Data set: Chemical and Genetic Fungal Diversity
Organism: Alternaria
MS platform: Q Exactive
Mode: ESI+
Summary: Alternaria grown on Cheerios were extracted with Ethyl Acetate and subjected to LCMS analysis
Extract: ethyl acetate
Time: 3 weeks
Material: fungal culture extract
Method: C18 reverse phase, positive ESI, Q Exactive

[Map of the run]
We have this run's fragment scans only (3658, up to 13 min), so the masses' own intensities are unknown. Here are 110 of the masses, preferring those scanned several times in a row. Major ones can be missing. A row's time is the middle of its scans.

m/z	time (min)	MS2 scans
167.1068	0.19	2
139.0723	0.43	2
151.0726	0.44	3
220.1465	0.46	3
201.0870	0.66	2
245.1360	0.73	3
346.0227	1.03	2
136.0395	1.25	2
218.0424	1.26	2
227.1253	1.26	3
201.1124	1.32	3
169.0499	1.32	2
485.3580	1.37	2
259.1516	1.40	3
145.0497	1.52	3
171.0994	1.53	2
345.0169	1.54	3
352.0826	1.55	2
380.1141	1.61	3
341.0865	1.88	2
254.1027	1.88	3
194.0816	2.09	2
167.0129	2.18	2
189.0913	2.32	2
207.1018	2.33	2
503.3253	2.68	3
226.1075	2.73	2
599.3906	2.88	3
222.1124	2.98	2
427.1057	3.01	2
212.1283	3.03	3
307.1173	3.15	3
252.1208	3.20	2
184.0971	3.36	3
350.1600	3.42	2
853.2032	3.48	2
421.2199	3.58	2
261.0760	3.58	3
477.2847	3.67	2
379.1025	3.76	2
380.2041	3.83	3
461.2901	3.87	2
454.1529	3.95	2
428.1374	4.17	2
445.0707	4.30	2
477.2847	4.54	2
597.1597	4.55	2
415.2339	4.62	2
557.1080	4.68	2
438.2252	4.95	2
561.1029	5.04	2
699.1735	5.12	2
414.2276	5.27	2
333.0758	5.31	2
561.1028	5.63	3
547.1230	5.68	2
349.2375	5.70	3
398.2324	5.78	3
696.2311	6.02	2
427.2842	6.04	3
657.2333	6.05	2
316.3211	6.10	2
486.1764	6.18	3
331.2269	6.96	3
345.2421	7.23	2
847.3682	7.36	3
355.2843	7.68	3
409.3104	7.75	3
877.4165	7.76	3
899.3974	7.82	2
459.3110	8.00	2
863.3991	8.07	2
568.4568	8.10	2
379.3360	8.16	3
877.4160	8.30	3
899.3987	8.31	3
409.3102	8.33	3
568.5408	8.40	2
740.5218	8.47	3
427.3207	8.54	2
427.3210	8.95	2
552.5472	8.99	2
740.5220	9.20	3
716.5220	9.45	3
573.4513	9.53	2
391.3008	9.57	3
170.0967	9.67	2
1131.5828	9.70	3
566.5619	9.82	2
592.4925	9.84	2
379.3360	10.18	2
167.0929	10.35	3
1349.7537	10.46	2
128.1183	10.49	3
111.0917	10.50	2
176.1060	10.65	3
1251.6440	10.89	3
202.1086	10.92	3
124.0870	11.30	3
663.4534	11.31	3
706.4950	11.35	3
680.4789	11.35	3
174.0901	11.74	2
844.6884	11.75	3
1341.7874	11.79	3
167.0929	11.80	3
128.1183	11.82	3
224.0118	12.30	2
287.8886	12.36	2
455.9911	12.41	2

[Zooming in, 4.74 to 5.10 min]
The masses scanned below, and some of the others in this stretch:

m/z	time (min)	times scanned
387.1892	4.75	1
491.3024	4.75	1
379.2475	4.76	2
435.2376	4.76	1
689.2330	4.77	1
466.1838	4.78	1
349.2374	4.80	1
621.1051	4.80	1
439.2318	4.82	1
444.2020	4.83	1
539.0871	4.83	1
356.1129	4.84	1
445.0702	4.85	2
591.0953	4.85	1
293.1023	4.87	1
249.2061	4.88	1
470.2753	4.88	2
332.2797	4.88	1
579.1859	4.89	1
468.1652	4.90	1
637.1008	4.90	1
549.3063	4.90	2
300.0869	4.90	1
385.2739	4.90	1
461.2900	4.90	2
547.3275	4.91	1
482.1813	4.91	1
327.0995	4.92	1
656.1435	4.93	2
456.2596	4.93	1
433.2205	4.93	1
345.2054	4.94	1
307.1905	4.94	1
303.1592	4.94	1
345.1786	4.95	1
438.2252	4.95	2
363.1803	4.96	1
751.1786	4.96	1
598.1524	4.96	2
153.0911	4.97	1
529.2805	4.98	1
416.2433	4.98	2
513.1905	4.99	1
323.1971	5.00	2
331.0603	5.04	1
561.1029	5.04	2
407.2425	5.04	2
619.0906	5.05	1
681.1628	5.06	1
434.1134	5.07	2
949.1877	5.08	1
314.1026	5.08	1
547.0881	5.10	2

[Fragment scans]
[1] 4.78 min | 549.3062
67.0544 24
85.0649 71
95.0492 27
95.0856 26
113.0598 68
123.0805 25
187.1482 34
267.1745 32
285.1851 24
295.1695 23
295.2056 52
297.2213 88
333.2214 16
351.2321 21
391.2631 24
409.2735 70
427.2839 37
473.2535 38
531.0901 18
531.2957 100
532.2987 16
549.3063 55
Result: The ion is C30H45O9+. Likely class: Steroids and steroid derivatives.
Peak assignments: 67.0544 = C5H7+; 85.0649 = C5H9O+; 95.0492 = C6H7O+; 95.0856 = C7H11+; 113.0598 = C6H9O2+; 123.0805 = C8H11O+; 187.1482 = C14H19+; 267.1745 = C19H23O+; 285.1851 = C19H25O2+; 295.1695 = C20H23O2+; 295.2056 = C21H27O+; 297.2213 = C21H29O+; 351.2321 = C24H31O2+; 391.2631 = C27H35O2+; 409.2735 = C27H37O3+; 427.2839 = C27H39O4+; 473.2535 = C27H37O7+ (C3H8O2 lost); 531.2957 = C30H43O8+ (H2O lost); 549.3063 = C30H45O9+ (precursor)

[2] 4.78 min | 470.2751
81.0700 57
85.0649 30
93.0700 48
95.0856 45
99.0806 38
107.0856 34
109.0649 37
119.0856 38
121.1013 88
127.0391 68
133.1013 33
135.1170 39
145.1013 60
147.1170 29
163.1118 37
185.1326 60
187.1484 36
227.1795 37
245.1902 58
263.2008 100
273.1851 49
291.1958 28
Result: Ion C24H40NO8+, likely [M+NH4]+ of C24H36O8; structure open.
Peak assignments: 81.0700 = C6H9+; 85.0649 = C5H9O+; 93.0700 = C7H9+; 95.0856 = C7H11+; 99.0806 = C6H11O+; 107.0856 = C8H11+; 109.0649 = C7H9O+; 119.0856 = C9H11+; 121.1013 = C9H13+; 127.0391 = C6H7O3+; 133.1013 = C10H13+; 135.1170 = C10H15+; 145.1013 = C11H13+; 147.1170 = C11H15+; 163.1118 = C11H15O+; 185.1326 = C14H17+; 187.1484 = C14H19+; 227.1795 = C17H23+; 245.1902 = C17H25O+; 263.2008 = C17H27O2+; 273.1851 = C18H25O2+; 291.1958 = C18H27O3+

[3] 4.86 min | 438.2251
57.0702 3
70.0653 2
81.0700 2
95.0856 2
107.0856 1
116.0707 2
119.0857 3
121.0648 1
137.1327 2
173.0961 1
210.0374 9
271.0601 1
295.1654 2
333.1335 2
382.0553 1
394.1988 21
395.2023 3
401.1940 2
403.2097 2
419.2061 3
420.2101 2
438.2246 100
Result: Ion C24H33NNaO5+, likely [M+Na]+ of C24H33NO5; structure open.
Peak assignments: 57.0702 = C4H9+; 70.0653 = C4H8N+; 81.0700 = C6H9+; 95.0856 = C7H11+; 107.0856 = C8H11+; 116.0707 = C5H10NO2+; 119.0857 = C9H11+; 121.0648 = C8H9O+; 137.1327 = C10H17+; 173.0961 = C12H13O+; 210.0374 = C7H9NNaO5+; 271.0601 = C15H11O5+; 394.1988 = C22H29NNaO4+ (C2H4O lost); 438.2246 = C24H33NNaO5+ (precursor)

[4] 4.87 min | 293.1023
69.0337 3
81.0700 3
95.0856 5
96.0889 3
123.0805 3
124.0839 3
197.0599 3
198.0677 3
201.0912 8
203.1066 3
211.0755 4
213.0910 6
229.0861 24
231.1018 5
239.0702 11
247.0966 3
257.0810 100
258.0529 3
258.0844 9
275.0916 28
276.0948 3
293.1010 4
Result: Tentative: Altenuene (C15H16O6, [M+H]+), COc1cc(O)c2c(c1)C1=CC(O)C(O)CC1(C)OC2=O, or a close isomer. Class: Organoheterocyclic compounds / Benzopyrans.
Peak assignments: 197.0599 = C13H9O2+; 201.0912 = C13H13O2+ (C2H4O4 lost); 203.1066 = C13H15O2+ (C2H2O4 lost); 211.0755 = C14H11O2+; 213.0910 = C14H13O2+ (CH4O4 lost); 229.0861 = C14H13O3+ (CH2O2 + H2O lost); 231.1018 = C14H15O3+ (CH2O3 lost); 239.0702 = C15H11O3+ (3 H2O lost); 247.0966 = C14H15O4+ (CH2O2 lost); 257.0810 = C15H13O4+ (2 H2O lost); 275.0916 = C15H15O5+ (H2O lost); 293.1010 = C15H17O6+ (precursor)

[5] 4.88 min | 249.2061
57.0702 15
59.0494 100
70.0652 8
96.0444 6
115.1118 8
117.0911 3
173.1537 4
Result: Ion C13H29O4+, likely [M+H]+ of C13H28O4; structure open. Likely class: Organooxygen compounds.
Possible structures for C13H28O4 [M+H]+ (probability): Tri(propylene glycol) butyl ether, CCCCOCC(C)OCC(C)OCC(C)O (0.11); 2-[2-(2-butoxypropoxy)propoxy]propan-1-ol, CCCCOC(C)COC(C)COC(C)CO (0.04); 3-[3-(3-butoxypropoxy)propoxy]propan-1-ol, CCCCOCCCOCCCOCCCO (0.03); something else (0.82)
Peak assignments: 57.0702 = C4H9+; 59.0494 = C3H7O+; 115.1118 = C7H15O+

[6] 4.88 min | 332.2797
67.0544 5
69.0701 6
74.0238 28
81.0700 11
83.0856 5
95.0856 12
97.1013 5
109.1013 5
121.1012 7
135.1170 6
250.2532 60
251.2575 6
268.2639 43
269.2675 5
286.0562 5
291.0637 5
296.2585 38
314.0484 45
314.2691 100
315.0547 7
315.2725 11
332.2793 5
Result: Ion C18H38NO4+, likely [M+H]+ of C18H37NO4; structure open. Likely class: Fatty Acyls.
Possible structures for C18H37NO4 [M+H]+ (probability): Simplifungin, CCCCCCC(O)CCCCCCCCC(O)C(N)C(=O)O (0.10); CCCCCCCCCCCCCC(O)CC(O)C(N)C(=O)O (in silico) (0.03); something else (0.87)
Peak assignments: 67.0544 = C5H7+; 69.0701 = C5H9+; 74.0238 = C2H4NO2+; 81.0700 = C6H9+; 83.0856 = C6H11+; 95.0856 = C7H11+; 97.1013 = C7H13+; 109.1013 = C8H13+; 121.1012 = C9H13+; 135.1170 = C10H15+; 250.2532 = C17H32N+; 268.2639 = C17H34NO+ (CH2O2 + H2O lost); 296.2585 = C18H34NO2+ (2 H2O lost); 314.2691 = C18H36NO3+ (H2O lost); 332.2793 = C18H38NO4+ (precursor)

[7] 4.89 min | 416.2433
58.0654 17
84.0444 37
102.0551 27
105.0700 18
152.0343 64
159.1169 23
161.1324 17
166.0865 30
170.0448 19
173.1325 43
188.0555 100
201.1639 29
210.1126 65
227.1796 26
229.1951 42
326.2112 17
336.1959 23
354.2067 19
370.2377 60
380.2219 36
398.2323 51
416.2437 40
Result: Elutes with scan 3, and the two masses fit one molecule, C24H33NO5, as [M+Na]+ there and [M+H]+ here. That would make the ion C24H34NO5+.
Peak assignments: 58.0654 = C3H8N+; 84.0444 = C4H6NO+; 102.0551 = C4H8NO2+; 105.0700 = C8H9+; 152.0343 = C7H6NO3+; 159.1169 = C12H15+; 161.1324 = C12H17+; 166.0865 = C9H12NO2+; 170.0448 = C7H8NO4+; 173.1325 = C13H17+; 188.0555 = C7H10NO5+; 201.1639 = C15H21+; 210.1126 = C11H16NO3+; 227.1796 = C17H23+; 229.1951 = C17H25+; 326.2112 = C21H28NO2+ (C3H6O3 lost); 336.1959 = C22H26NO2+; 354.2067 = C22H28NO3+ (C2H6O2 lost); 370.2377 = C23H32NO3+ (CH2O2 lost); 380.2219 = C24H30NO3+ (2 H2O lost); 398.2323 = C24H32NO4+ (H2O lost); 416.2437 = C24H34NO5+ (precursor)

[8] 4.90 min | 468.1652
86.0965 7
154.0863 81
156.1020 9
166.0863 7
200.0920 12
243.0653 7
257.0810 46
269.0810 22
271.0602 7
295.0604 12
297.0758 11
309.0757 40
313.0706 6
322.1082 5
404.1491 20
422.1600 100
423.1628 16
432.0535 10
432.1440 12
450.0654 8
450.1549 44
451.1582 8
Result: The ion is C25H26NO8+.
Peak assignments: 86.0965 = C5H12N+; 154.0863 = C8H12NO2+; 156.1020 = C8H14NO2+; 166.0863 = C9H12NO2+; 200.0920 = C9H14NO4+; 243.0653 = C14H11O4+; 257.0810 = C15H13O4+; 269.0810 = C16H13O4+; 271.0602 = C15H11O5+; 295.0604 = C17H11O5+; 297.0758 = C17H13O5+; 309.0757 = C18H13O5+; 313.0706 = C17H13O6+; 322.1082 = C19H16NO4+; 404.1491 = C24H22NO5+ (CH2O2 + H2O lost); 422.1600 = C24H24NO6+ (CH2O2 lost); 432.1440 = C25H22NO6+ (2 H2O lost); 450.1549 = C25H24NO7+ (H2O lost)

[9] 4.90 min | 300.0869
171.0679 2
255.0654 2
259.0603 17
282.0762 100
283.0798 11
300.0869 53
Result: The ion is C16H14NO5+.
Peak assignments: 259.0603 = C14H11O5+ (C2H3N lost); 282.0762 = C16H12NO4+ (H2O lost); 300.0869 = C16H14NO5+ (precursor)

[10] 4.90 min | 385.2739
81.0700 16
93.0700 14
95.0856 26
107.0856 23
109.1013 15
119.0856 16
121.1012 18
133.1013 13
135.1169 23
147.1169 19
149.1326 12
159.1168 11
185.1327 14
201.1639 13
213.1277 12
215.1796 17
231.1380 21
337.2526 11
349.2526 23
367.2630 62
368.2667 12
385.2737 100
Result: The ion is C25H37O3+.
Peak assignments: 81.0700 = C6H9+; 93.0700 = C7H9+; 95.0856 = C7H11+; 107.0856 = C8H11+; 109.1013 = C8H13+; 119.0856 = C9H11+; 121.1012 = C9H13+; 133.1013 = C10H13+; 135.1169 = C10H15+; 147.1169 = C11H15+; 149.1326 = C11H17+; 159.1168 = C12H15+; 185.1327 = C14H17+; 201.1639 = C15H21+; 213.1277 = C15H17O+; 215.1796 = C16H23+; 231.1380 = C15H19O2+; 337.2526 = C24H33O+ (CH4O2 lost); 349.2526 = C25H33O+ (2 H2O lost); 367.2630 = C25H35O2+ (H2O lost); 385.2737 = C25H37O3+ (precursor)

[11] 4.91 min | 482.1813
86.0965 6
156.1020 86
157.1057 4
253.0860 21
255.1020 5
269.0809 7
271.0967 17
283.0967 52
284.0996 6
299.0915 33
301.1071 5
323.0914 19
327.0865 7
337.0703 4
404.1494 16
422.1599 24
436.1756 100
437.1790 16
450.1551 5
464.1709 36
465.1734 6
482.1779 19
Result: The ion is C26H28NO8+.
Peak assignments: 86.0965 = C5H12N+; 156.1020 = C8H14NO2+; 253.0860 = C16H13O3+; 255.1020 = C16H15O3+; 269.0809 = C16H13O4+; 271.0967 = C16H15O4+; 283.0967 = C17H15O4+; 299.0915 = C17H15O5+; 301.1071 = C17H17O5+; 323.0914 = C19H15O5+; 327.0865 = C18H15O6+; 404.1494 = C24H22NO5+ (C2H6O3 lost); 422.1599 = C24H24NO6+ (C2H4O2 lost); 436.1756 = C25H26NO6+ (CH2O2 lost); 450.1551 = C25H24NO7+ (CH4O lost); 464.1709 = C26H26NO7+ (H2O lost); 482.1779 = C26H28NO8+ (precursor)

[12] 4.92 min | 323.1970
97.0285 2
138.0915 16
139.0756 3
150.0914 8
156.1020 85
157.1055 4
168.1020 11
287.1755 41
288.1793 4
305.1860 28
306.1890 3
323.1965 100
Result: Best ion formula, uncertain: C17H27N2O4+.
Peak assignments: 138.0915 = C8H12NO+; 150.0914 = C9H12NO+; 156.1020 = C8H14NO2+; 168.1020 = C9H14NO2+; 287.1755 = C17H23N2O2+ (2 H2O lost); 305.1860 = C17H25N2O3+ (H2O lost); 323.1965 = C17H27N2O4+ (precursor)

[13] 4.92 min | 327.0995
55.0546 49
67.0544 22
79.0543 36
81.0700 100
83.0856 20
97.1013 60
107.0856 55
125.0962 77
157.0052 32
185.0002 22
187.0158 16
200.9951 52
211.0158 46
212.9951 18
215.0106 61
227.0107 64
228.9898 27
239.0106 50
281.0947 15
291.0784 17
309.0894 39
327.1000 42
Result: Ion C16H20ClO5+, likely [M+H]+ of C16H19ClO5; structure open.
Possible structures for C16H19ClO5 [M+H]+ (probability): CC1CCCCCC(=O)Cc2c(Cl)c(O)cc(O)c2C(=O)O1 (0.07); CC1CCCCCC(=O)c2c(O)cc(O)c(Cl)c2CC(=O)O1 (in silico) (0.03); something else (0.90)
Peak assignments: 55.0546 = C4H7+; 67.0544 = C5H7+; 79.0543 = C6H7+; 81.0700 = C6H9+; 83.0856 = C6H11+; 97.1013 = C7H13+; 107.0856 = C8H11+; 125.0962 = C8H13O+; 157.0052 = C7H6ClO2+; 185.0002 = C8H6ClO3+; 187.0158 = C8H8ClO3+; 200.9951 = C8H6ClO4+; 211.0158 = C10H8ClO3+; 212.9951 = C9H6ClO4+; 215.0106 = C9H8ClO4+; 227.0107 = C10H8ClO4+; 228.9898 = C9H6ClO5+ (C7H14 lost); 239.0106 = C11H8ClO4+ (C5H12O lost); 281.0947 = C15H18ClO3+ (CH2O2 lost); 291.0784 = C16H16ClO3+ (2 H2O lost); 309.0894 = C16H18ClO4+ (H2O lost); 327.1000 = C16H20ClO5+ (precursor)

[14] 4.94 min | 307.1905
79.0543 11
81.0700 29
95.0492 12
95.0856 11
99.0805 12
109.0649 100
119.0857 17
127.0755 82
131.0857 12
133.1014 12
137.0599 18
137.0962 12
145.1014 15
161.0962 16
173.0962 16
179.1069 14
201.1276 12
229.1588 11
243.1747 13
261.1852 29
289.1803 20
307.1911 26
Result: The ion is C18H27O4+.
Peak assignments: 79.0543 = C6H7+; 81.0700 = C6H9+; 95.0492 = C6H7O+; 95.0856 = C7H11+; 99.0805 = C6H11O+; 109.0649 = C7H9O+; 119.0857 = C9H11+; 127.0755 = C7H11O2+; 131.0857 = C10H11+; 133.1014 = C10H13+; 137.0599 = C8H9O2+; 137.0962 = C9H13O+; 145.1014 = C11H13+; 161.0962 = C11H13O+; 173.0962 = C12H13O+; 179.1069 = C11H15O2+; 201.1276 = C14H17O+; 229.1588 = C16H21O+ (C2H6O3 lost); 243.1747 = C17H23O+ (CH2O2 + H2O lost); 261.1852 = C17H25O2+ (CH2O2 lost); 289.1803 = C18H25O3+ (H2O lost); 307.1911 = C18H27O4+ (precursor)

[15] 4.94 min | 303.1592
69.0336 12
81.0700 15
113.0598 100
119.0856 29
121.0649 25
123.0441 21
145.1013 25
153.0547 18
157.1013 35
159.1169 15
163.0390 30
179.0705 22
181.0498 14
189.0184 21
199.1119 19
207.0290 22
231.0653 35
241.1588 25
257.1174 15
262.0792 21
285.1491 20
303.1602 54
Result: The ion is C18H23O4+.
Peak assignments: 69.0336 = C4H5O+; 81.0700 = C6H9+; 113.0598 = C6H9O2+; 119.0856 = C9H11+; 121.0649 = C8H9O+; 123.0441 = C7H7O2+; 145.1013 = C11H13+; 153.0547 = C8H9O3+; 157.1013 = C12H13+; 159.1169 = C12H15+; 163.0390 = C9H7O3+; 179.0705 = C10H11O3+; 181.0498 = C9H9O4+; 199.1119 = C14H15O+; 231.0653 = C13H11O4+ (C5H12 lost); 241.1588 = C17H21O+ (CH2O3 lost); 257.1174 = C16H17O3+ (C2H6O lost); 285.1491 = C18H21O3+ (H2O lost); 303.1602 = C18H23O4+ (precursor)

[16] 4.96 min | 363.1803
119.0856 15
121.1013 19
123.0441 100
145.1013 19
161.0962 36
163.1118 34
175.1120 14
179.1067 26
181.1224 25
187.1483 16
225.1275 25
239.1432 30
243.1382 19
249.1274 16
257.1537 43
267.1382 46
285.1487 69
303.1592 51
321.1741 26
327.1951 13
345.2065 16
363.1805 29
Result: Ion C20H27O6+, likely [M+H]+ of C20H26O6; structure open.
Peak assignments: 119.0856 = C9H11+; 121.1013 = C9H13+; 123.0441 = C7H7O2+; 145.1013 = C11H13+; 161.0962 = C11H13O+; 163.1118 = C11H15O+; 175.1120 = C12H15O+; 179.1067 = C11H15O2+; 181.1224 = C11H17O2+; 187.1483 = C14H19+; 225.1275 = C16H17O+; 239.1432 = C17H19O+; 243.1382 = C16H19O2+; 249.1274 = C18H17O+; 257.1537 = C17H21O2+; 267.1382 = C18H19O2+; 285.1487 = C18H21O3+ (C2H6O3 lost); 303.1592 = C18H23O4+ (C2H4O2 lost); 363.1805 = C20H27O6+ (precursor)

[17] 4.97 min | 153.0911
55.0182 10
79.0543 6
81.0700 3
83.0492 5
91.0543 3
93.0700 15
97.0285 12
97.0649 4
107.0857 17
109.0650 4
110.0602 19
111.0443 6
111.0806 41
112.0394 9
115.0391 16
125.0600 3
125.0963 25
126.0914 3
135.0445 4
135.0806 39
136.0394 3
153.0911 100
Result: The ion is C9H13O2+.
Peak assignments: 55.0182 = C3H3O+ (C6H10O lost); 79.0543 = C6H7+ (C3H6O2 lost); 81.0700 = C6H9+ (C3H4O2 lost); 83.0492 = C5H7O+ (C4H6O lost); 91.0543 = C7H7+ (C2H6O2 lost); 93.0700 = C7H9+ (C2H4O2 lost); 97.0285 = C5H5O2+ (C4H8 lost); 97.0649 = C6H9O+ (C3H4O lost); 107.0857 = C8H11+ (CH2O2 lost); 109.0650 = C7H9O+ (C2H4O lost); 111.0443 = C6H7O2+ (C3H6 lost); 111.0806 = C7H11O+ (C2H2O lost); 125.0600 = C7H9O2+ (C2H4 lost); 125.0963 = C8H13O+ (CO lost); 135.0806 = C9H11O+ (H2O lost); 153.0911 = C9H13O2+ (precursor)

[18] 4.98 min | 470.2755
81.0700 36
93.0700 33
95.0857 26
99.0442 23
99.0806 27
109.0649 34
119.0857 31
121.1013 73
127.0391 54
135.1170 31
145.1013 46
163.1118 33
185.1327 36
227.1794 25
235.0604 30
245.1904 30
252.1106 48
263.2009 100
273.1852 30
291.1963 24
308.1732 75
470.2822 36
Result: Ion C24H40NO8+, likely [M+NH4]+ of C24H36O8; structure open.
Peak assignments: 81.0700 = C6H9+; 93.0700 = C7H9+; 95.0857 = C7H11+; 99.0442 = C5H7O2+; 99.0806 = C6H11O+; 109.0649 = C7H9O+; 119.0857 = C9H11+; 121.1013 = C9H13+; 127.0391 = C6H7O3+; 135.1170 = C10H15+; 145.1013 = C11H13+; 163.1118 = C11H15O+; 185.1327 = C14H17+; 227.1794 = C17H23+; 235.0604 = C12H11O5+; 245.1904 = C17H25O+; 263.2009 = C17H27O2+; 273.1852 = C18H25O2+; 291.1963 = C18H27O3+

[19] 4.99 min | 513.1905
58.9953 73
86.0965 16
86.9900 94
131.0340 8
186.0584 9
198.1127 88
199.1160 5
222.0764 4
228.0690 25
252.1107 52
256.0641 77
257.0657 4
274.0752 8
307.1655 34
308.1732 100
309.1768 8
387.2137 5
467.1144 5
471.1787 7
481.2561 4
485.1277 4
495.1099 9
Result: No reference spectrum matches. Ranked ion formulas (unconfirmed): C23H33N2O9S+, score 0.34. Small ions: 131.0340 C5H7O4+, 86.0965 C5H12N+. Possible markers: 86.0965 (leucine or isoleucine immonium).

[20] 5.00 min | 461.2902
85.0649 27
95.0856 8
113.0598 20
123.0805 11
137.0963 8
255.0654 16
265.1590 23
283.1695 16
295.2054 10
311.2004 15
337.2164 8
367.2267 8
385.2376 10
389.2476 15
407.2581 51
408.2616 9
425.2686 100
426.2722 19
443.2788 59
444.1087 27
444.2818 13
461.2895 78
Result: The ion is C27H41O6+.
Peak assignments: 85.0649 = C5H9O+; 95.0856 = C7H11+; 113.0598 = C6H9O2+; 123.0805 = C8H11O+; 137.0963 = C9H13O+; 283.1695 = C19H23O2+; 295.2054 = C21H27O+; 311.2004 = C21H27O2+; 367.2267 = C24H31O3+; 385.2376 = C24H33O4+ (C3H8O2 lost); 389.2476 = C27H33O2+; 407.2581 = C27H35O3+ (3 H2O lost); 425.2686 = C27H37O4+ (2 H2O lost); 443.2788 = C27H39O5+ (H2O lost); 461.2895 = C27H41O6+ (precursor)

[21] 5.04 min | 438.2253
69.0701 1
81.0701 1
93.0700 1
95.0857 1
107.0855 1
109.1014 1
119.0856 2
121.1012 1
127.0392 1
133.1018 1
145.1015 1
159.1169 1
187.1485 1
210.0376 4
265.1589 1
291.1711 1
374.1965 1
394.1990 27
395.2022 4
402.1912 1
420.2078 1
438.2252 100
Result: Ion C24H33NNaO5+, likely [M+Na]+ of C24H33NO5; structure open.
Peak assignments: 69.0701 = C5H9+; 81.0701 = C6H9+; 95.0857 = C7H11+; 119.0856 = C9H11+; 145.1015 = C11H13+; 210.0376 = C7H9NNaO5+; 265.1589 = C19H21O+; 394.1990 = C22H29NNaO4+ (C2H4O lost); 438.2252 = C24H33NNaO5+ (precursor)

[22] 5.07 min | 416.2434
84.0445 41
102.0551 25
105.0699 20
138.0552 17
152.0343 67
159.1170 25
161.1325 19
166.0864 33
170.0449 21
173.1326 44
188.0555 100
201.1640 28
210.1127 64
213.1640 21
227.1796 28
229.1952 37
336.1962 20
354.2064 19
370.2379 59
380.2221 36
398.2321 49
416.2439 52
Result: This mass peaks at the same time as that of scan 3, and together they fit one molecule, C24H33NO5, as [M+Na]+ there and [M+H]+ here. That would make the ion C24H34NO5+.
Peak assignments: 84.0445 = C4H6NO+; 102.0551 = C4H8NO2+; 105.0699 = C8H9+; 138.0552 = C7H8NO2+; 152.0343 = C7H6NO3+; 159.1170 = C12H15+; 161.1325 = C12H17+; 166.0864 = C9H12NO2+; 170.0449 = C7H8NO4+; 173.1326 = C13H17+; 188.0555 = C7H10NO5+; 201.1640 = C15H21+; 210.1127 = C11H16NO3+; 213.1640 = C16H21+; 227.1796 = C17H23+; 229.1952 = C17H25+; 336.1962 = C22H26NO2+; 354.2064 = C22H28NO3+ (C2H6O2 lost); 370.2379 = C23H32NO3+ (CH2O2 lost); 380.2221 = C24H30NO3+ (2 H2O lost); 398.2321 = C24H32NO4+ (H2O lost); 416.2439 = C24H34NO5+ (precursor)

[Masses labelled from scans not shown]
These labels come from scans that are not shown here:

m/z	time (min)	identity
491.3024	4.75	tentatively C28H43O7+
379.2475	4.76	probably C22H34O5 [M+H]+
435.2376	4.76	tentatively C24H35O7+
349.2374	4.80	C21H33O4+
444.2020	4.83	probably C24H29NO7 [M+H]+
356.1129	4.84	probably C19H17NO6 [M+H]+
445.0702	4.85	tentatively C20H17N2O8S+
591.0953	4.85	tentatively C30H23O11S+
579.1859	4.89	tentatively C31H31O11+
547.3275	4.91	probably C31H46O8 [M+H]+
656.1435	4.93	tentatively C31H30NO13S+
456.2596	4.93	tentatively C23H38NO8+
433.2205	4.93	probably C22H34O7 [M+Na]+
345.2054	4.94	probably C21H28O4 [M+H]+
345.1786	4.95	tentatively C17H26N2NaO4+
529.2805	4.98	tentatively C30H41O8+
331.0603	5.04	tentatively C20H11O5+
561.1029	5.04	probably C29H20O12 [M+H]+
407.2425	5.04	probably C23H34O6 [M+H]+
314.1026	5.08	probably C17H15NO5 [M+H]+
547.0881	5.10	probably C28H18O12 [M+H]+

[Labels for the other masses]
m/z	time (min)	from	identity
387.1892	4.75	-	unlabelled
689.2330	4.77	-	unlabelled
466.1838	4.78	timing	probably [M+Na]+ of the molecule that gives 444.2020 (C24H29NO7)
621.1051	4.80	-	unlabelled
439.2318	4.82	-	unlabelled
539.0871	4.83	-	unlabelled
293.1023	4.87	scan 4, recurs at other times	tentatively Altenuene or an isomer, C15H16O6 [M+H]+ (perhaps background, or a peak's tail)
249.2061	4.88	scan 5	probably C13H28O4 [M+H]+
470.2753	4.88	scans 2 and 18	probably C24H36O8 [M+NH4]+
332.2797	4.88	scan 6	probably C18H37NO4 [M+H]+
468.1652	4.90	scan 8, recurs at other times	C25H26NO8+ (perhaps background, or a peak's tail)
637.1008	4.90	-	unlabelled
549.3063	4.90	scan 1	C30H45O9+
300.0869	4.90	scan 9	C16H14NO5+
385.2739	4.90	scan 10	C25H37O3+
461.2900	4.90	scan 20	C27H41O6+
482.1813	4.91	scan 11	C26H28NO8+
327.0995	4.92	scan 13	probably C16H19ClO5 [M+H]+
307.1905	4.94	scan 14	C18H27O4+
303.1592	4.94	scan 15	C18H23O4+
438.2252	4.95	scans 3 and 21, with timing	probably [M+Na]+ of the molecule that gives 416.2433 (C24H33NO5)
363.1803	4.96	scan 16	probably C20H26O6 [M+H]+
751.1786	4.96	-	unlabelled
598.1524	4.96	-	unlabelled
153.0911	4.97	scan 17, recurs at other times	C9H13O2+ (perhaps background, or a peak's tail)
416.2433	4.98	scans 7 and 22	probably C24H33NO5 [M+H]+
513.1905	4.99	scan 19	unlabelled
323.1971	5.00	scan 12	tentatively C17H27N2O4+
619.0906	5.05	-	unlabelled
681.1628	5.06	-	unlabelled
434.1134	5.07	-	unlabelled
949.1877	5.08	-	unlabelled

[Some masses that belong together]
- At 4.83 min, 2 masses probably come from one molecule, C24H29NO7: 444.2020 [M+H]+ and 466.1838 [M+Na]+.
- At 4.98 min, 2 masses probably come from one molecule, C24H33NO5: 416.2433 [M+H]+ and 438.2252 [M+Na]+.